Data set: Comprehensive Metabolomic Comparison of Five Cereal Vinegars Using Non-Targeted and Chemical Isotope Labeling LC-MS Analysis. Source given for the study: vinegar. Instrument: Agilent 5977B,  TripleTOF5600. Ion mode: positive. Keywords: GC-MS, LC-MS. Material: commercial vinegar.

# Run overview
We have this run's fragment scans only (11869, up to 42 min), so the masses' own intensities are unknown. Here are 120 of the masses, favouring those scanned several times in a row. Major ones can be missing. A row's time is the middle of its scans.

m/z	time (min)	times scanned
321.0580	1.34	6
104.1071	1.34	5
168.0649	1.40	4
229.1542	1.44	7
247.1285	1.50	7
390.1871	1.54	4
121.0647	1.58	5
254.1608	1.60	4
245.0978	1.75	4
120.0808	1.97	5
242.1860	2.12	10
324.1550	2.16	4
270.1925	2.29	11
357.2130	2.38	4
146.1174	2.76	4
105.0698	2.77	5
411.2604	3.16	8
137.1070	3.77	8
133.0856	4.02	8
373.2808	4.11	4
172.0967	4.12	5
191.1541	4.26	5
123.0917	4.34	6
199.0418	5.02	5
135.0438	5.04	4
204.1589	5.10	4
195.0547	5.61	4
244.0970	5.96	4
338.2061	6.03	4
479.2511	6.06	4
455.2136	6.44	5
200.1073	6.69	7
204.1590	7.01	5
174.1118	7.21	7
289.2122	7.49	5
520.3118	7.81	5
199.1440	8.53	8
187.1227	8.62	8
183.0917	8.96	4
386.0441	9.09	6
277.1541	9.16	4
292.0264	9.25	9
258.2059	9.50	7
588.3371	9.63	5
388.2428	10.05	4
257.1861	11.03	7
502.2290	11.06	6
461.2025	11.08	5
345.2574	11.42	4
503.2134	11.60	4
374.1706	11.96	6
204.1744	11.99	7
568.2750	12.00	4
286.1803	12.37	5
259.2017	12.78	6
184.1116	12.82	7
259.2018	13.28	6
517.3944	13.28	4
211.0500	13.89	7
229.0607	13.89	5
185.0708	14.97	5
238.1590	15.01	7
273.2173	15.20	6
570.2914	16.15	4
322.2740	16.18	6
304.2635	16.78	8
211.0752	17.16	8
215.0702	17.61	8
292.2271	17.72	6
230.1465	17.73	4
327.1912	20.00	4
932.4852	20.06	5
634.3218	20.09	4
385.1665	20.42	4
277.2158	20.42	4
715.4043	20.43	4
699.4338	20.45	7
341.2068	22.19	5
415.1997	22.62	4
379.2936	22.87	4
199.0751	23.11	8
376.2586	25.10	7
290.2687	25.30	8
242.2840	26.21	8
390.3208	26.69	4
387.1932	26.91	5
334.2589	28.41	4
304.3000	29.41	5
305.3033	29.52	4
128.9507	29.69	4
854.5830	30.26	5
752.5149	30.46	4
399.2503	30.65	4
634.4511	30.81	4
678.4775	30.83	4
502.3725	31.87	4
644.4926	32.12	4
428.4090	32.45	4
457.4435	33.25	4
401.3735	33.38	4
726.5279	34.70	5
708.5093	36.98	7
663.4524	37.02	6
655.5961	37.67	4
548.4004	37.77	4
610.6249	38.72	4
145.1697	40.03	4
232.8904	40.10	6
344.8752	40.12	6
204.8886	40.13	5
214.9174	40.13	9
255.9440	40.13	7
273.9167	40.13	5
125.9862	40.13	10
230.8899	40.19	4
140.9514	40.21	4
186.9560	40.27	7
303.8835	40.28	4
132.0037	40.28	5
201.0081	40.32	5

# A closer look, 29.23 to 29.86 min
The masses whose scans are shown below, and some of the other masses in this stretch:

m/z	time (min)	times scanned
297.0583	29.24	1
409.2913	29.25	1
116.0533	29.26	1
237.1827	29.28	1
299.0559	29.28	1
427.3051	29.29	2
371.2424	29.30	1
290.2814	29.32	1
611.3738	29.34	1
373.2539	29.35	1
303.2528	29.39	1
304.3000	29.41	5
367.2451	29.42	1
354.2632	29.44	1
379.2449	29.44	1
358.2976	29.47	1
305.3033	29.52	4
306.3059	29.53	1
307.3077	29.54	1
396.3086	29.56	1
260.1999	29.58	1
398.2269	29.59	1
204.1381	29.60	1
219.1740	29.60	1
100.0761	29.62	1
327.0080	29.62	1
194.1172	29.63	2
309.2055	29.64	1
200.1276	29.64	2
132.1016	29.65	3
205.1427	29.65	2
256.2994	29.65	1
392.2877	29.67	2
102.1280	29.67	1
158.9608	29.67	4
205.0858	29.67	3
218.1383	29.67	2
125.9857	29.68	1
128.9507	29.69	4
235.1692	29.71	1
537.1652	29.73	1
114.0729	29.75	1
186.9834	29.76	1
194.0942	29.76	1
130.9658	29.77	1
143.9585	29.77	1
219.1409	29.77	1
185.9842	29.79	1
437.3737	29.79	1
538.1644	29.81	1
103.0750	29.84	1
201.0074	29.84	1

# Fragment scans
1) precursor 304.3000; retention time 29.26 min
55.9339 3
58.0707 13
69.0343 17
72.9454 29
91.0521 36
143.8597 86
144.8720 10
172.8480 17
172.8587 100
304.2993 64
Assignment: Composition C21H38N+; not identified further. A better scan would help confirm this. Much of the strong signal is not assigned to this ion.

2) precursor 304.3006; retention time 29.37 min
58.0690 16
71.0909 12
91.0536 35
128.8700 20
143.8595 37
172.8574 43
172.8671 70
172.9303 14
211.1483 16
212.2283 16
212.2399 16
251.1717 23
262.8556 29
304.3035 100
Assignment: Composition C21H38N+; not identified further. A better scan would help confirm this. Much of the strong signal is not assigned to this ion.

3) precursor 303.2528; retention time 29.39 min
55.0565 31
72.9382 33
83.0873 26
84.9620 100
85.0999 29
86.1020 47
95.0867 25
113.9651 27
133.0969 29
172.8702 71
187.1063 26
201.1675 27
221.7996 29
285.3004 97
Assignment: Small ions: 95.0867 C7H11+.

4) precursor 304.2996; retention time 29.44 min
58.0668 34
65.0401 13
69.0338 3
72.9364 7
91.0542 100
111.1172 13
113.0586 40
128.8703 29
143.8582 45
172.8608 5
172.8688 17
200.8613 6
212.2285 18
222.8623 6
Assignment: Small ions: 111.1172 C8H15+, 91.0542 C7H7+.

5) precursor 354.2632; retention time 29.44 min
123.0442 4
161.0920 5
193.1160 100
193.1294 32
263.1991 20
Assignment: Tentative composition C20H36NO4+. Much of the strong signal is not assigned to this ion.

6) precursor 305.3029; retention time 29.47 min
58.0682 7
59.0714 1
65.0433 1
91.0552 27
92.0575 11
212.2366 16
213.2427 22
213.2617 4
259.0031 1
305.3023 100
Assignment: Composition C21H38N+; not identified further. The selected precursor is its M+1 isotope peak.

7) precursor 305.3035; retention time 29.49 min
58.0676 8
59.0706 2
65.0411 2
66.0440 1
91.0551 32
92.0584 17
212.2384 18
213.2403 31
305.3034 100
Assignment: Composition C21H38N+; not identified further. The selected precursor is its M+1 isotope peak.

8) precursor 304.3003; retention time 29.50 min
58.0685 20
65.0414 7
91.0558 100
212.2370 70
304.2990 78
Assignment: Composition C21H38N+; not identified further. A better scan would help confirm this.

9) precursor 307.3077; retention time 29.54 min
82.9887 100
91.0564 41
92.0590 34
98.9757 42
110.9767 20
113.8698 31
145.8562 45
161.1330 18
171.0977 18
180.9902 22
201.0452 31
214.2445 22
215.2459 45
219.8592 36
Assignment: Unknown.

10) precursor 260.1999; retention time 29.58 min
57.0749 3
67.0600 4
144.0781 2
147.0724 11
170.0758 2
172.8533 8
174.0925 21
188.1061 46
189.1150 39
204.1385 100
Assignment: Composition C17H26NO+; not identified further. (p = 0.99).
Fragment ions: 174.0925 = C11H12NO+ (loss of C6H14) | 188.1061 = C12H14NO+ (loss of C5H12) | 204.1385 = C13H18NO+ (loss of C4H8)

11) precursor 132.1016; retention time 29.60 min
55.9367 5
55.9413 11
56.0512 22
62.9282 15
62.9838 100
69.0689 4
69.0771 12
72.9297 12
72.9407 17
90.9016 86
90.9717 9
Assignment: Composition C6H14NO2+; not identified further. A better scan would help confirm this. Much of the strong signal is not assigned to this ion.

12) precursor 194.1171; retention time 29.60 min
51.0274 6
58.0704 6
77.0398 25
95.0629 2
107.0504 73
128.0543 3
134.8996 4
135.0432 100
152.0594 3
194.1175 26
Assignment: Composition C11H16NO2+; not identified further. (p = 1.00).
Fragment ions: 77.0398 = C6H5+ | 107.0504 = C7H7O+ (loss of C4H9NO) | 135.0432 = C8H7O2+ (loss of C3H9N) | 194.1175 = C11H16NO2+ (precursor)

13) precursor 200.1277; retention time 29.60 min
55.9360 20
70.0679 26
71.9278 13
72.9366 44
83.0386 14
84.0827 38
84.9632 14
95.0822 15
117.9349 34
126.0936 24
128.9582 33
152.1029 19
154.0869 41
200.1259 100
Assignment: Precursor loses C2H6O to 154.0869.

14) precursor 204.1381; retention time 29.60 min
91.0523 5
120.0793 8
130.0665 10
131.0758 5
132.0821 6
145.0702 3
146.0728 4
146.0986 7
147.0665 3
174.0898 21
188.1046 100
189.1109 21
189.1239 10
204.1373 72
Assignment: Tentative composition C13H18NO+. The call may need more than this one scan. Much of the strong signal is not assigned to this ion.

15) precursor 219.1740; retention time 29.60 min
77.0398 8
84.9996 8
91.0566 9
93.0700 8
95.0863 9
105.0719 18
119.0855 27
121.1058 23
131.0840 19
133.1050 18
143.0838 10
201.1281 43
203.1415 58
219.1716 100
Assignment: Small ions: 119.0855 C9H11+, 95.0863 C7H11+, 93.0700 C7H9+, 77.0398 C6H5+.

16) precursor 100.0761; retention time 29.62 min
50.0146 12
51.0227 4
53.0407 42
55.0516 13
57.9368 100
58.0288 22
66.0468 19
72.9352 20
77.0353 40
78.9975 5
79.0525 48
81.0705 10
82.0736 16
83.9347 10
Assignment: Tentative composition C5H10NO+. This ion alone may not settle the call. Much of the strong signal is not assigned to this ion.

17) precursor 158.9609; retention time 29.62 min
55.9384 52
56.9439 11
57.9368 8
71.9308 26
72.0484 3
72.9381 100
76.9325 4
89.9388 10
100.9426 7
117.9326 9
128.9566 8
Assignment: Likely inorganic or metal-containing ion. (p = 0.80)

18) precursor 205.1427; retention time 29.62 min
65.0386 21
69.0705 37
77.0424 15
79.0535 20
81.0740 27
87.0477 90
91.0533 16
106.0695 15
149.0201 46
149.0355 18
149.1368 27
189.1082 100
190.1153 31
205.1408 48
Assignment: Tentative composition C10H21O4+. Much of the strong signal is not assigned to this ion.

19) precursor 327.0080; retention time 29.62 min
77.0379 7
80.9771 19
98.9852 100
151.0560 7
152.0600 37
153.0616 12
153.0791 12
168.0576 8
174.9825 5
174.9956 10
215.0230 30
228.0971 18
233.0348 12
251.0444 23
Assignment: Likely formula C9H18Cl3O4P ([M+H]+, ion C9H19Cl3O4P+).

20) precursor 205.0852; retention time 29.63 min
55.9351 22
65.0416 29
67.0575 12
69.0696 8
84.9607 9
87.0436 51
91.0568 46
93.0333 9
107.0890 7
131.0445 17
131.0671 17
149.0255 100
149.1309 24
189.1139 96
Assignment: Tentative composition C12H13O3+. Much of the strong signal is not assigned to this ion.

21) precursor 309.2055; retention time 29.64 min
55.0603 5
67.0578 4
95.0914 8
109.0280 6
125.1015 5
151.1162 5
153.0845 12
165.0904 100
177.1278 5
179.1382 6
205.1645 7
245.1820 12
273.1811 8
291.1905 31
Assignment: Likely formula C18H28O4 ([M+H]+, ion C18H29O4+). (p = 0.72).
Fragment ions: 109.0280 = C6H5O2+ | 165.0904 = C10H13O2+ | 177.1278 = C12H17O+

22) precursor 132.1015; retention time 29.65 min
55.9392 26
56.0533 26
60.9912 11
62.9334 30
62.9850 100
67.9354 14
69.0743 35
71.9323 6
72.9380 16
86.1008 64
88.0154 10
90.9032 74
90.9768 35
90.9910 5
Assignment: Composition C6H14NO2+; not identified further. Much of the strong signal is not assigned to this ion.

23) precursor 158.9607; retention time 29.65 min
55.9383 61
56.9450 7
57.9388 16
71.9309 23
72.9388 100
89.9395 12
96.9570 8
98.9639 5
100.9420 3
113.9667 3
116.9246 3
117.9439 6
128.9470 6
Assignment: Likely inorganic or metal-containing ion. (p = 0.80)

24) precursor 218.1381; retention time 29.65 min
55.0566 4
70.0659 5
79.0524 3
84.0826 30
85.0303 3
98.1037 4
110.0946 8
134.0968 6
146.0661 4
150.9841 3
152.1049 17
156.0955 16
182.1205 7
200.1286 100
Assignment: Tentative composition C10H20NO4+. This ion alone may not settle the call. (p = 0.61).
Fragment ions: 70.0659 = C4H8N+ | 134.0968 = C9H12N+ | 200.1286 = C10H18NO3+ (loss of H2O)

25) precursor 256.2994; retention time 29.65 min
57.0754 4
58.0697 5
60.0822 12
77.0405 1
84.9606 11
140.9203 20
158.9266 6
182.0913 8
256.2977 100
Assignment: Tentative composition C17H38N+.

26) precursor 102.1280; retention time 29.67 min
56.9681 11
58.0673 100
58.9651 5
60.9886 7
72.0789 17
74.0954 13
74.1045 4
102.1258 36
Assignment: Composition C6H16N+; not identified further. A better scan would help confirm this. Much of the strong signal is not assigned to this ion.

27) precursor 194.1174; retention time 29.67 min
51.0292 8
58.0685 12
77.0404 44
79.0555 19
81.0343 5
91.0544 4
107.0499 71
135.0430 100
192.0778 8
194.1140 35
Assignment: Composition C11H16NO2+; not identified further. (p = 1.00).
Fragment ions: 79.0555 = C6H7+ | 81.0343 = C5H5O+ | 91.0544 = C7H7+ | 107.0499 = C7H7O+ (loss of C4H9NO) | 135.0430 = C8H7O2+ (loss of C3H9N)

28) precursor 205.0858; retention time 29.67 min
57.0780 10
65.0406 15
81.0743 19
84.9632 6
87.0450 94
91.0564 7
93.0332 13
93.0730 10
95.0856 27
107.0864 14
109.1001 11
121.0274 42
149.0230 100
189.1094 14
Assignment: Composition C12H13O3+; not identified further. (p = 0.99).
Fragment ions: 87.0450 = C4H7O2+ | 93.0332 = C6H5O+ | 107.0864 = C8H11+ (loss of C4H2O3) | 121.0274 = C7H5O2+ (loss of C5H8O) | 149.0230 = C8H5O3+ (loss of C4H8)

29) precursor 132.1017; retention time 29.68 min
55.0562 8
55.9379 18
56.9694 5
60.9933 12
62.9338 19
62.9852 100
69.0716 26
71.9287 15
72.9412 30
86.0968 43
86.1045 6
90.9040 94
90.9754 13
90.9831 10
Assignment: Likely formula C6H13NO2 ([M+H]+, ion C6H14NO2+). Much of the strong signal is not assigned to this ion.

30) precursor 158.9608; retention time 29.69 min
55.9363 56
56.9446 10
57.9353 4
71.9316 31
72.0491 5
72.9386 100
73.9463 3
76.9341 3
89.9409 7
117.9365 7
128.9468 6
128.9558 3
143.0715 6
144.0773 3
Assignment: Likely inorganic or metal-containing ion. (p = 0.80)

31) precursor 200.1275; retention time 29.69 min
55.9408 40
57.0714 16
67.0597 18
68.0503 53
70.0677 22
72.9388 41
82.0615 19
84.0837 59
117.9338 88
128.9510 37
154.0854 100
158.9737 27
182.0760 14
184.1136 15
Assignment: Precursor loses C2H6O to 154.0854. Small ions: 68.0503 C4H6N+.

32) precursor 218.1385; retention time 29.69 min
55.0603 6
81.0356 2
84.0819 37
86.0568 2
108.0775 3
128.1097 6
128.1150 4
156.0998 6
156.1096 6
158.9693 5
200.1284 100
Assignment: Tentative composition C10H20NO4+. This ion alone may not settle the call. (p = 0.78).
Fragment ions: 84.0819 = C5H10N+ | 200.1284 = C10H18NO3+ (loss of H2O)

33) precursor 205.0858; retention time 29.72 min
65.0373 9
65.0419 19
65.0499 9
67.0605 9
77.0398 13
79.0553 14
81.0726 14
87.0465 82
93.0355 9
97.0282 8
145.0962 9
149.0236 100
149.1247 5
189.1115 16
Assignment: Composition C12H13O3+; not identified further. Much of the strong signal is not assigned to this ion.

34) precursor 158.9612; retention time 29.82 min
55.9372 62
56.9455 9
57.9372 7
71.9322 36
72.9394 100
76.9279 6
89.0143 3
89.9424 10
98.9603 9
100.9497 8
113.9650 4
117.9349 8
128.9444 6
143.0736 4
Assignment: Likely inorganic or metal-containing ion. (p = 0.80)

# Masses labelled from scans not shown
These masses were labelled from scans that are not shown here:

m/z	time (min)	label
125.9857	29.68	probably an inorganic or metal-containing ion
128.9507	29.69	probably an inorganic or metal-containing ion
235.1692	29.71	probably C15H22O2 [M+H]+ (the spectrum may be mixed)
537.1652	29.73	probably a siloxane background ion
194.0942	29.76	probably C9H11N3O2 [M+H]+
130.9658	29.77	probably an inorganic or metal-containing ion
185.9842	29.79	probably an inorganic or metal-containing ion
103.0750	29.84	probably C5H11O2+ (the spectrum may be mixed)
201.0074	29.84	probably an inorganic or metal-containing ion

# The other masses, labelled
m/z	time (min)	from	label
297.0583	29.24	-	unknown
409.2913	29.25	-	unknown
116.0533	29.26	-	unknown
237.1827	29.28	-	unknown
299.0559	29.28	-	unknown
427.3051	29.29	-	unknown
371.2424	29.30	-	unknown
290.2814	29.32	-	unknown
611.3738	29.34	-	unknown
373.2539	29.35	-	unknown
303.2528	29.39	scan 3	unknown
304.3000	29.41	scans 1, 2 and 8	probably C21H38N+ (the spectrum may be mixed)
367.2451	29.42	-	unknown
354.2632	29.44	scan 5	tentatively C20H36NO4+ (the spectrum may be mixed)
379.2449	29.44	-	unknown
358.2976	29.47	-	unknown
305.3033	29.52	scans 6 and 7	perhaps an isotope peak of C21H38N+
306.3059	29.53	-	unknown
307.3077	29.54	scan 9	unknown
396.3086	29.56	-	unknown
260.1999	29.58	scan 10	C17H26NO+
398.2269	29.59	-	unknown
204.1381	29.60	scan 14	tentatively C13H18NO+ (the spectrum may be mixed)
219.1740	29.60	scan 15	unknown
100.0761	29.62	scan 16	tentatively C5H10NO+ (the spectrum may be mixed)
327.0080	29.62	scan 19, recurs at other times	probably C9H18Cl3O4P [M+H]+ (perhaps background, or a peak's tail)
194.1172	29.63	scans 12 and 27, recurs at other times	C11H16NO2+ (perhaps background, or a peak's tail)
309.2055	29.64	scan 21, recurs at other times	probably C18H28O4 [M+H]+ (perhaps background, or a peak's tail)
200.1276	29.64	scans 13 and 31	unknown
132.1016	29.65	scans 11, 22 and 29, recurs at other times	probably C6H13NO2 [M+H]+ (the spectrum may be mixed) (perhaps background, or a peak's tail)
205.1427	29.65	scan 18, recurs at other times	tentatively C10H21O4+ (the spectrum may be mixed) (perhaps background, or a peak's tail)
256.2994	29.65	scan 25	tentatively C17H38N+
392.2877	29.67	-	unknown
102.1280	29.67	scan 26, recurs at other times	probably C6H16N+ (the spectrum may be mixed) (perhaps background, or a peak's tail)
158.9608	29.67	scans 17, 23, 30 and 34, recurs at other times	probably an inorganic or metal-containing ion (perhaps background, or a peak's tail)
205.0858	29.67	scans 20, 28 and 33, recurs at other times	tentatively C12H13O3+ (the spectrum may be mixed) (perhaps background, or a peak's tail)
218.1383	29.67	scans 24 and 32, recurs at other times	tentatively C10H20NO4+ (perhaps background, or a peak's tail)
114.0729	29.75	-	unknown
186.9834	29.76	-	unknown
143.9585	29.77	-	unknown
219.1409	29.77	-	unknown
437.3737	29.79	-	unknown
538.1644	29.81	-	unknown